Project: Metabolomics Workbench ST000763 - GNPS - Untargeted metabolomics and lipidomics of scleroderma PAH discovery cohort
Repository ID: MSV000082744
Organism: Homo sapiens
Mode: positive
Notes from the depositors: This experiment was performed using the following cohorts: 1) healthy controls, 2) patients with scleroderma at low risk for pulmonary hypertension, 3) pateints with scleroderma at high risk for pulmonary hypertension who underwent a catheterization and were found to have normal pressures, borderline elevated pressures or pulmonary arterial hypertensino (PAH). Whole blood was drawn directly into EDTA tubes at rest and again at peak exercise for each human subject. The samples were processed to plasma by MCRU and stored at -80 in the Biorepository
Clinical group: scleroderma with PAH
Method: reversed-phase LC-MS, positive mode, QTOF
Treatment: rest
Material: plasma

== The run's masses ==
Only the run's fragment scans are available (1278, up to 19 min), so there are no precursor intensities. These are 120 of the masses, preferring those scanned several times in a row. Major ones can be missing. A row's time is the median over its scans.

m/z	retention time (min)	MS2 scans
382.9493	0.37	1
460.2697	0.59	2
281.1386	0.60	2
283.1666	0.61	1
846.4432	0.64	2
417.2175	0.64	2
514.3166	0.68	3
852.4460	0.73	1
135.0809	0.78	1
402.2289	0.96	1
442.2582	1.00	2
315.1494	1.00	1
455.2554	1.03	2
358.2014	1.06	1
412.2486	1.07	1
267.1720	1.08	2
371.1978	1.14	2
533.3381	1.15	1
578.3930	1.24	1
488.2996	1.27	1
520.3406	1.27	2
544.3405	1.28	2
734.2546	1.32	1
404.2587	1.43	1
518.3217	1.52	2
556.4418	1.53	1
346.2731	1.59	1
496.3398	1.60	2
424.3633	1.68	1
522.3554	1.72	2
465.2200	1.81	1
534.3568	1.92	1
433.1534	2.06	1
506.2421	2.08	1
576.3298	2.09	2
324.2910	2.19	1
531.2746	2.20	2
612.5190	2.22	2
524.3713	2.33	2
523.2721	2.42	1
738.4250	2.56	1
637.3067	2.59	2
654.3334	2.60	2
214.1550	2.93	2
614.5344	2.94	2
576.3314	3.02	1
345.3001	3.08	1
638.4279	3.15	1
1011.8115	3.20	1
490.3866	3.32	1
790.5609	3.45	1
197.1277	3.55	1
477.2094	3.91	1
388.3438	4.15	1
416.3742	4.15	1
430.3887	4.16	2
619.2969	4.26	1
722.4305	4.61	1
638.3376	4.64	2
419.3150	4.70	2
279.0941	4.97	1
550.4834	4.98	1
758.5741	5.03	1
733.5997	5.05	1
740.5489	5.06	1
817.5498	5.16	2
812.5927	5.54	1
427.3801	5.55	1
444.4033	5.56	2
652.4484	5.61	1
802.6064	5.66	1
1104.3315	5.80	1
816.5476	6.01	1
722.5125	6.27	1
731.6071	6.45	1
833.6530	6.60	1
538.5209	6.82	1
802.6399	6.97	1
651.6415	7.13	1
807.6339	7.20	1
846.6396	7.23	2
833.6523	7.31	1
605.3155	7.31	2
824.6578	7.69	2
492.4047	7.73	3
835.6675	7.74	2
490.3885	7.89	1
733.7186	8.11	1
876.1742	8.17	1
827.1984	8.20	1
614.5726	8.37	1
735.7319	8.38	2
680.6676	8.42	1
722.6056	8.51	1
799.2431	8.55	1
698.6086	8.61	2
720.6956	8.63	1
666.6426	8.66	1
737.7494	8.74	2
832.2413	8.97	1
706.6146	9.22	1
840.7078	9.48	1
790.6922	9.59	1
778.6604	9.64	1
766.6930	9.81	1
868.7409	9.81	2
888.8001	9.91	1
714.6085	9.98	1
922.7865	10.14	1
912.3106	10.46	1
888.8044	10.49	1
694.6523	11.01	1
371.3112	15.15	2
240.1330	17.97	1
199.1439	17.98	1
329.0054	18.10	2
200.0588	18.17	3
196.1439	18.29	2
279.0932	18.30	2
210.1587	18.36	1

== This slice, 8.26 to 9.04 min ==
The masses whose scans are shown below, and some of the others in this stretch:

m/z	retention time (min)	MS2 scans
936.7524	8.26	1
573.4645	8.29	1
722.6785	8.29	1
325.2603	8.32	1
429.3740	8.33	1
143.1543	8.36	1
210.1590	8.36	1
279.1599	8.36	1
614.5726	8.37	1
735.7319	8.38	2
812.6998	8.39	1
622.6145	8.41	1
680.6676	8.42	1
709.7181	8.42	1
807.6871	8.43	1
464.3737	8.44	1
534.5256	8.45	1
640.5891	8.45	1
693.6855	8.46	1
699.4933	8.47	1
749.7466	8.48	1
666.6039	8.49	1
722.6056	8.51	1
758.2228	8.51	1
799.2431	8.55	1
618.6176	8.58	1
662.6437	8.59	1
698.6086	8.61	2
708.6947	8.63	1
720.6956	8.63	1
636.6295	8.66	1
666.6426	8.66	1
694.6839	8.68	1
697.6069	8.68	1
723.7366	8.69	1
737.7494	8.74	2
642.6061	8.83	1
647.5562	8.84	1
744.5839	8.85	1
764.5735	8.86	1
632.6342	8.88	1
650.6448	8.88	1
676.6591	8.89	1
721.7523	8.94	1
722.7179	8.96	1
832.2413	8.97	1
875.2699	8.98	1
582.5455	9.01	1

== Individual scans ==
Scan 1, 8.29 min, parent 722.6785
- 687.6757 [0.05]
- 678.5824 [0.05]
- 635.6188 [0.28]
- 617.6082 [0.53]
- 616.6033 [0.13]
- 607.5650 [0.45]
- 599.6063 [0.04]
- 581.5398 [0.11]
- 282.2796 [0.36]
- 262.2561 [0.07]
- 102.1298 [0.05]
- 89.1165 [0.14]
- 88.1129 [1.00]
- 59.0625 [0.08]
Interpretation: Fragments with one fitting formula: 88.1129 C5H14N+. Tentative formulas, best first: C44H88N3O4+ 0.39.

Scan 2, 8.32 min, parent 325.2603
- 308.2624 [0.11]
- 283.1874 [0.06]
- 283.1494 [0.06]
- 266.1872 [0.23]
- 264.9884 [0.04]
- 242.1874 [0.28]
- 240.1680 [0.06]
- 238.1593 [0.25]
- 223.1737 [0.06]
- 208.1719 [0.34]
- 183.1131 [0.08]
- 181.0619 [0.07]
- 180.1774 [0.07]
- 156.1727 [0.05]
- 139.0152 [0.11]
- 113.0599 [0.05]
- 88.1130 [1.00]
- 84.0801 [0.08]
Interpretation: Precursor loses C3H9N to 266.1872. Fragments with one fitting formula: 88.1130 C5H14N+, 84.0801 C5H10N+.

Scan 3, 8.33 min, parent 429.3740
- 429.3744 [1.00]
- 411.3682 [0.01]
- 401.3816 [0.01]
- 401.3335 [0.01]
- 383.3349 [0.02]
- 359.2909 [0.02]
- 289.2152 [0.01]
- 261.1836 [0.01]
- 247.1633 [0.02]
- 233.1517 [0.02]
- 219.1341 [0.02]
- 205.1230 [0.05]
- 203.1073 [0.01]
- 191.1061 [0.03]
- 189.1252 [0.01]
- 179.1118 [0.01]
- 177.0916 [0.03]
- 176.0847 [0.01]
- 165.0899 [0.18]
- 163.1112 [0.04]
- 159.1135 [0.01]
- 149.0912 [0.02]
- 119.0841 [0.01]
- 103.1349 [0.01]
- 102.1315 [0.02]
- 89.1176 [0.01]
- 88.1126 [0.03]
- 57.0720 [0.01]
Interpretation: Ion formula C29H49O2+; adduct and structure open. This scan alone may not settle the call.

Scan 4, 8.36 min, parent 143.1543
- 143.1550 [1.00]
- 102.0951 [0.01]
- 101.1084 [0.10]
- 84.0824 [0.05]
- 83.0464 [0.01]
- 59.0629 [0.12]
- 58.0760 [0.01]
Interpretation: Likely formula C8H18N2 ([M+H]+, ion C8H19N2+).

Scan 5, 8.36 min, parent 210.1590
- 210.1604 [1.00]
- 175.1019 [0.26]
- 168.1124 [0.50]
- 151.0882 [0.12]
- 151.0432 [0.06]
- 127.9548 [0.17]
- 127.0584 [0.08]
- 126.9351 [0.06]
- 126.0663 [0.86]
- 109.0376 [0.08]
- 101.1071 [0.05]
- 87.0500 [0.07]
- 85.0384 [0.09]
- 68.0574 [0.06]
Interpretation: Best ion formula, uncertain: C11H20N3O+. This scan alone may not settle the call. Confidence 0.55.
Peak assignments:
- 210.1604 precursor
- 168.1124 C8H14N3O+ (loss of C3H6)
- 126.0663 C5H8N3O+ (loss of C6H12)
- 101.1071 C5H13N2+

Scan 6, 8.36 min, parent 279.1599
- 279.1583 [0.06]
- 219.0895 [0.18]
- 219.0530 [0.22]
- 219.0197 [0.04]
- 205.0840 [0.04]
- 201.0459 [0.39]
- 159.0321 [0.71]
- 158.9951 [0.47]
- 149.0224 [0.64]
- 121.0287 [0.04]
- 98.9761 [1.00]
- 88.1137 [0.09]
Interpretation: Best ion formula, uncertain: C16H23O4+. May be an in-source fragment. Some main peaks are unassigned, so the spectrum may be mixed.

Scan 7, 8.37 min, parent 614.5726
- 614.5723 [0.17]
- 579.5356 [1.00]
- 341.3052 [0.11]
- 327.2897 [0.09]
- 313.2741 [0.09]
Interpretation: Best ion formula, uncertain: C37H76NO5+.
Peak assignments:
- 614.5723 precursor
- 579.5356 C37H71O4+ (loss of H2O + NH3)
- 341.3052 C21H41O3+
- 327.2897 C20H39O3+
- 313.2741 C19H37O3+

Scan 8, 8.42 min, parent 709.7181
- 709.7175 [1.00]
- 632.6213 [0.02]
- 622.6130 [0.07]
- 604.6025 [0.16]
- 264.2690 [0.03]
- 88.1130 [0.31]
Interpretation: Fragments with one fitting formula: 88.1130 C5H14N+. Tentative formulas, best first: C45H93N2O3+ 0.20.

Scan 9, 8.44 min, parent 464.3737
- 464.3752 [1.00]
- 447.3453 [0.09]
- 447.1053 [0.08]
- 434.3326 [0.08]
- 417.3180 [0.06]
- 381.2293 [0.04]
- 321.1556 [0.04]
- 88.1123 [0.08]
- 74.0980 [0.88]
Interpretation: Best ion formula, uncertain: C28H50NO4+. This scan alone may not settle the call.

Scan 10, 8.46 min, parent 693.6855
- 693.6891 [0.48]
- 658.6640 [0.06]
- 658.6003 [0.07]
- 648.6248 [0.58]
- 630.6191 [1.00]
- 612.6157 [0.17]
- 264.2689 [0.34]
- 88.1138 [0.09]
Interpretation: Reads as inorganic or metal-containing ion. Confidence 0.80.

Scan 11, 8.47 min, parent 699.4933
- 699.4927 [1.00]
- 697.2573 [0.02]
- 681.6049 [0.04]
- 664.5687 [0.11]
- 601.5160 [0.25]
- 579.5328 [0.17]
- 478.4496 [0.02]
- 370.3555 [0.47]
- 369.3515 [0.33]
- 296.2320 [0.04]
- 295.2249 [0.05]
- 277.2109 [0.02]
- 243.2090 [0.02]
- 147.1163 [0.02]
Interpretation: Likely the lipid PA 34:0 (C37H73O8P, [M+Na]+). Confidence 0.82.
Peak assignments:
- 699.4927 precursor
- 601.5160 C37H70NaO4+ (loss of H3PO4)
- 579.5328 C35H72NaO4+
- 295.2249 C16H32NaO3+
- 147.1163 C11H15+

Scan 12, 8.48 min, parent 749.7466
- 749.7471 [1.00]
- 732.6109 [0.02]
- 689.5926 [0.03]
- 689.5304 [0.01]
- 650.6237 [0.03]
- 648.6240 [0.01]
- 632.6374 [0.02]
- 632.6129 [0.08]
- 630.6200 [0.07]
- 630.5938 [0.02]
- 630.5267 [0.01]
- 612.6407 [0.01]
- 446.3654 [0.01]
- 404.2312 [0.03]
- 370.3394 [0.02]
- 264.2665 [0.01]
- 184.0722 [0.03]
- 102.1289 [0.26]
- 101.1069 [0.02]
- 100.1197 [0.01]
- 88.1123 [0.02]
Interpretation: Fragments with one fitting formula: 102.1289 C6H16N+, 101.1069 C5H13N2+, 88.1123 C5H14N+. Tentative formulas, best first: C48H97N2O3+ 0.13.

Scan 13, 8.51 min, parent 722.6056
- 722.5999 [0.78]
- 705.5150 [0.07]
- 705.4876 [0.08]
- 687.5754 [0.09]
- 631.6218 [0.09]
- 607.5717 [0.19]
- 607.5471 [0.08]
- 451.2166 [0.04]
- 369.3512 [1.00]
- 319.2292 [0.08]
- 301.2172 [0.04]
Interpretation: Tentative formulas, best first: C47H80NO4+ 0.13.

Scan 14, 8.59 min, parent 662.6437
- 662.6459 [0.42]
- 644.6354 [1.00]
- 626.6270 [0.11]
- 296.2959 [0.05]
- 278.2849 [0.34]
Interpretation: Tentatively the lipid Cer 43:2;O2 (C43H83NO3, [M+H]+). Confidence 0.59.
Peak assignments:
- 662.6459 precursor
- 644.6354 C43H82NO2+ (loss of H2O)
- 626.6270 C43H80NO+ (loss of 2 H2O)
- 296.2959 C19H38NO+
- 278.2849 C19H36N+

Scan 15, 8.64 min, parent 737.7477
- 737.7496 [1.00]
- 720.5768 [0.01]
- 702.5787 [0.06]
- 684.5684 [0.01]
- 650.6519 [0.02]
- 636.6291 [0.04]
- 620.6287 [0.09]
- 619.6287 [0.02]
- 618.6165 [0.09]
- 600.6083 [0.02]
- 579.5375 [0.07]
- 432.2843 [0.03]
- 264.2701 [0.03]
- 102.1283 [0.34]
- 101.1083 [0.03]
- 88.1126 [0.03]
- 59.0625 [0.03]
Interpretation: Fragments with one fitting formula: 102.1283 C6H16N+, 101.1083 C5H13N2+, 88.1126 C5H14N+. Tentative formulas, best first: C47H97N2O3+ 0.14.

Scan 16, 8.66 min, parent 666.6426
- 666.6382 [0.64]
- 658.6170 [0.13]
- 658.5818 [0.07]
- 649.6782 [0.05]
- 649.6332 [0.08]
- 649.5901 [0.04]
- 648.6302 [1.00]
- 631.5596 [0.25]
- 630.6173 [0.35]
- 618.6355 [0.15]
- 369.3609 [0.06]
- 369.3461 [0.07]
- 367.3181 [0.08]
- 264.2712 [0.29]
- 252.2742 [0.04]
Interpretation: Likely the lipid Cer 42:1;O3 (C42H83NO4, [M+H]+). This scan alone may not settle the call. Confidence 0.75.
Peak assignments:
- 666.6382 precursor
- 648.6302 C42H82NO3+ (loss of H2O)
- 630.6173 C42H80NO2+ (loss of 2 H2O)

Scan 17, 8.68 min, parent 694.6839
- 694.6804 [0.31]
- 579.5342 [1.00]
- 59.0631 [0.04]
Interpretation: Reads as inorganic or metal-containing ion. Confidence 0.80.

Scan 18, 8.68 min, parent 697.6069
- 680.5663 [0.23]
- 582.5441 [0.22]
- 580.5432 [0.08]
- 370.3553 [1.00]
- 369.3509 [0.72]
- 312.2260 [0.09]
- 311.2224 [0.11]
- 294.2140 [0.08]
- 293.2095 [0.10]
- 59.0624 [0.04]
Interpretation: Reads as inorganic or metal-containing ion. This scan alone may not settle the call. Confidence 0.77.

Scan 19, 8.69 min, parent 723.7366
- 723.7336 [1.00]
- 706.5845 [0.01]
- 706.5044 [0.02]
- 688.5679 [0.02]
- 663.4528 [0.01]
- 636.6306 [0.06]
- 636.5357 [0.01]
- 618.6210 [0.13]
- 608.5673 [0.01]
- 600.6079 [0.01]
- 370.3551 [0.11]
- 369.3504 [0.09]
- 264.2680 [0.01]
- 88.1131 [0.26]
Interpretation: Fragments with one fitting formula: 88.1131 C5H14N+. Tentative formulas, best first: C46H95N2O3+ 0.28.

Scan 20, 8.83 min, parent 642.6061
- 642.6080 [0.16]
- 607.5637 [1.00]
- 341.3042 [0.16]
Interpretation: Best ion formula, uncertain: C39H80NO5+.
Peak assignments:
- 642.6080 precursor
- 607.5637 C39H75O4+ (loss of H2O + NH3)
- 341.3042 C21H41O3+

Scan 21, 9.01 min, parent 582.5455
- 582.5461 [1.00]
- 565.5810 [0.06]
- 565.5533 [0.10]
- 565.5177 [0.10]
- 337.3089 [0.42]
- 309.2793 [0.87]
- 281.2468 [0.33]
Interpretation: Likely formula C36H68O4 ([M+NH4]+, ion C36H72NO4+). Confidence 0.98.
Peak assignments:
- 582.5461 precursor
- 565.5177 C36H69O4+ (loss of NH3)
- 337.3089 C22H41O2+
- 309.2793 C20H37O2+
- 281.2468 C18H33O2+

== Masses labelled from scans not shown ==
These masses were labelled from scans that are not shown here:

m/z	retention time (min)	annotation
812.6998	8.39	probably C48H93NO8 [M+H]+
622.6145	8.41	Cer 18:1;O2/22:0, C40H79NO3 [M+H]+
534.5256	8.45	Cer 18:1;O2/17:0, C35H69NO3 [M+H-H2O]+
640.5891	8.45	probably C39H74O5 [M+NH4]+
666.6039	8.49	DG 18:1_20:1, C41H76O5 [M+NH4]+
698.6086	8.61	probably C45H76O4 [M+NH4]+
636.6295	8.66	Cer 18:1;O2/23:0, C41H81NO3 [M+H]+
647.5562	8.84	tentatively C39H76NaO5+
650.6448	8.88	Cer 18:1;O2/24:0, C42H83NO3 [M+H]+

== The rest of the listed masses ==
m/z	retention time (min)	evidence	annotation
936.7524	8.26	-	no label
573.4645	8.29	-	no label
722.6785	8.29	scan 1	no label
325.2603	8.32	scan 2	no label
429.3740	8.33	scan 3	probably C29H49O2+
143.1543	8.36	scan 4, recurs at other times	probably C8H18N2 [M+H]+ (perhaps background, or a peak's tail)
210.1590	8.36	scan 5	tentatively C11H20N3O+
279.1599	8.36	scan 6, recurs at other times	tentatively C16H23O4+ (the spectrum may be mixed) (perhaps background, or a peak's tail)
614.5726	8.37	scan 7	tentatively C37H76NO5+
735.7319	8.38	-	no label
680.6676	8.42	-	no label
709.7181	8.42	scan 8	no label
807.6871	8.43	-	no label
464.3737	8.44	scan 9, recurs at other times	tentatively C28H50NO4+ (perhaps background, or a peak's tail)
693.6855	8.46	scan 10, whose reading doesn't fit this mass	no label
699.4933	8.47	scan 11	likely PA 34:0, C37H73O8P [M+Na]+
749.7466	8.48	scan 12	no label
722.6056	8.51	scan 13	no label
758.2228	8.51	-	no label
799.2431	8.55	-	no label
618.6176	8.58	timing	probably [M+H-H2O]+ of the molecule that gives 636.6295 (Cer 18:1;O2/23:0)
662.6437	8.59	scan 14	tentatively Cer 43:2;O2, C43H83NO3 [M+H]+
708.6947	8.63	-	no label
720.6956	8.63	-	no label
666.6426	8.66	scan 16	likely Cer 42:1;O3, C42H83NO4 [M+H]+
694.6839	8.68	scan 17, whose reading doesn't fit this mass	no label
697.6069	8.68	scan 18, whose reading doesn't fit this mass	no label
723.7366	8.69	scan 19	no label
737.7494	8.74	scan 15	no label
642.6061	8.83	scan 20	tentatively C39H80NO5+
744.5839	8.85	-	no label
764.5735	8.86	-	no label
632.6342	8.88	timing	probably [M+H-H2O]+ of the molecule that gives 650.6448 (Cer 18:1;O2/24:0)
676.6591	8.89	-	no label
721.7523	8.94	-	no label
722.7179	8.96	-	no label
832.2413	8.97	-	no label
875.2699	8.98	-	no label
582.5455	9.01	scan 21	probably C36H68O4 [M+NH4]+

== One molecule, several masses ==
- At 8.66 min, 2 masses probably come from one molecule, Cer 18:1;O2/23:0 (C41H81NO3): 636.6295 [M+H]+ and 618.6176 [M+H-H2O]+.
- At 8.88 min, 2 masses probably come from one molecule, Cer 18:1;O2/24:0 (C42H83NO3): 650.6448 [M+H]+ and 632.6342 [M+H-H2O]+.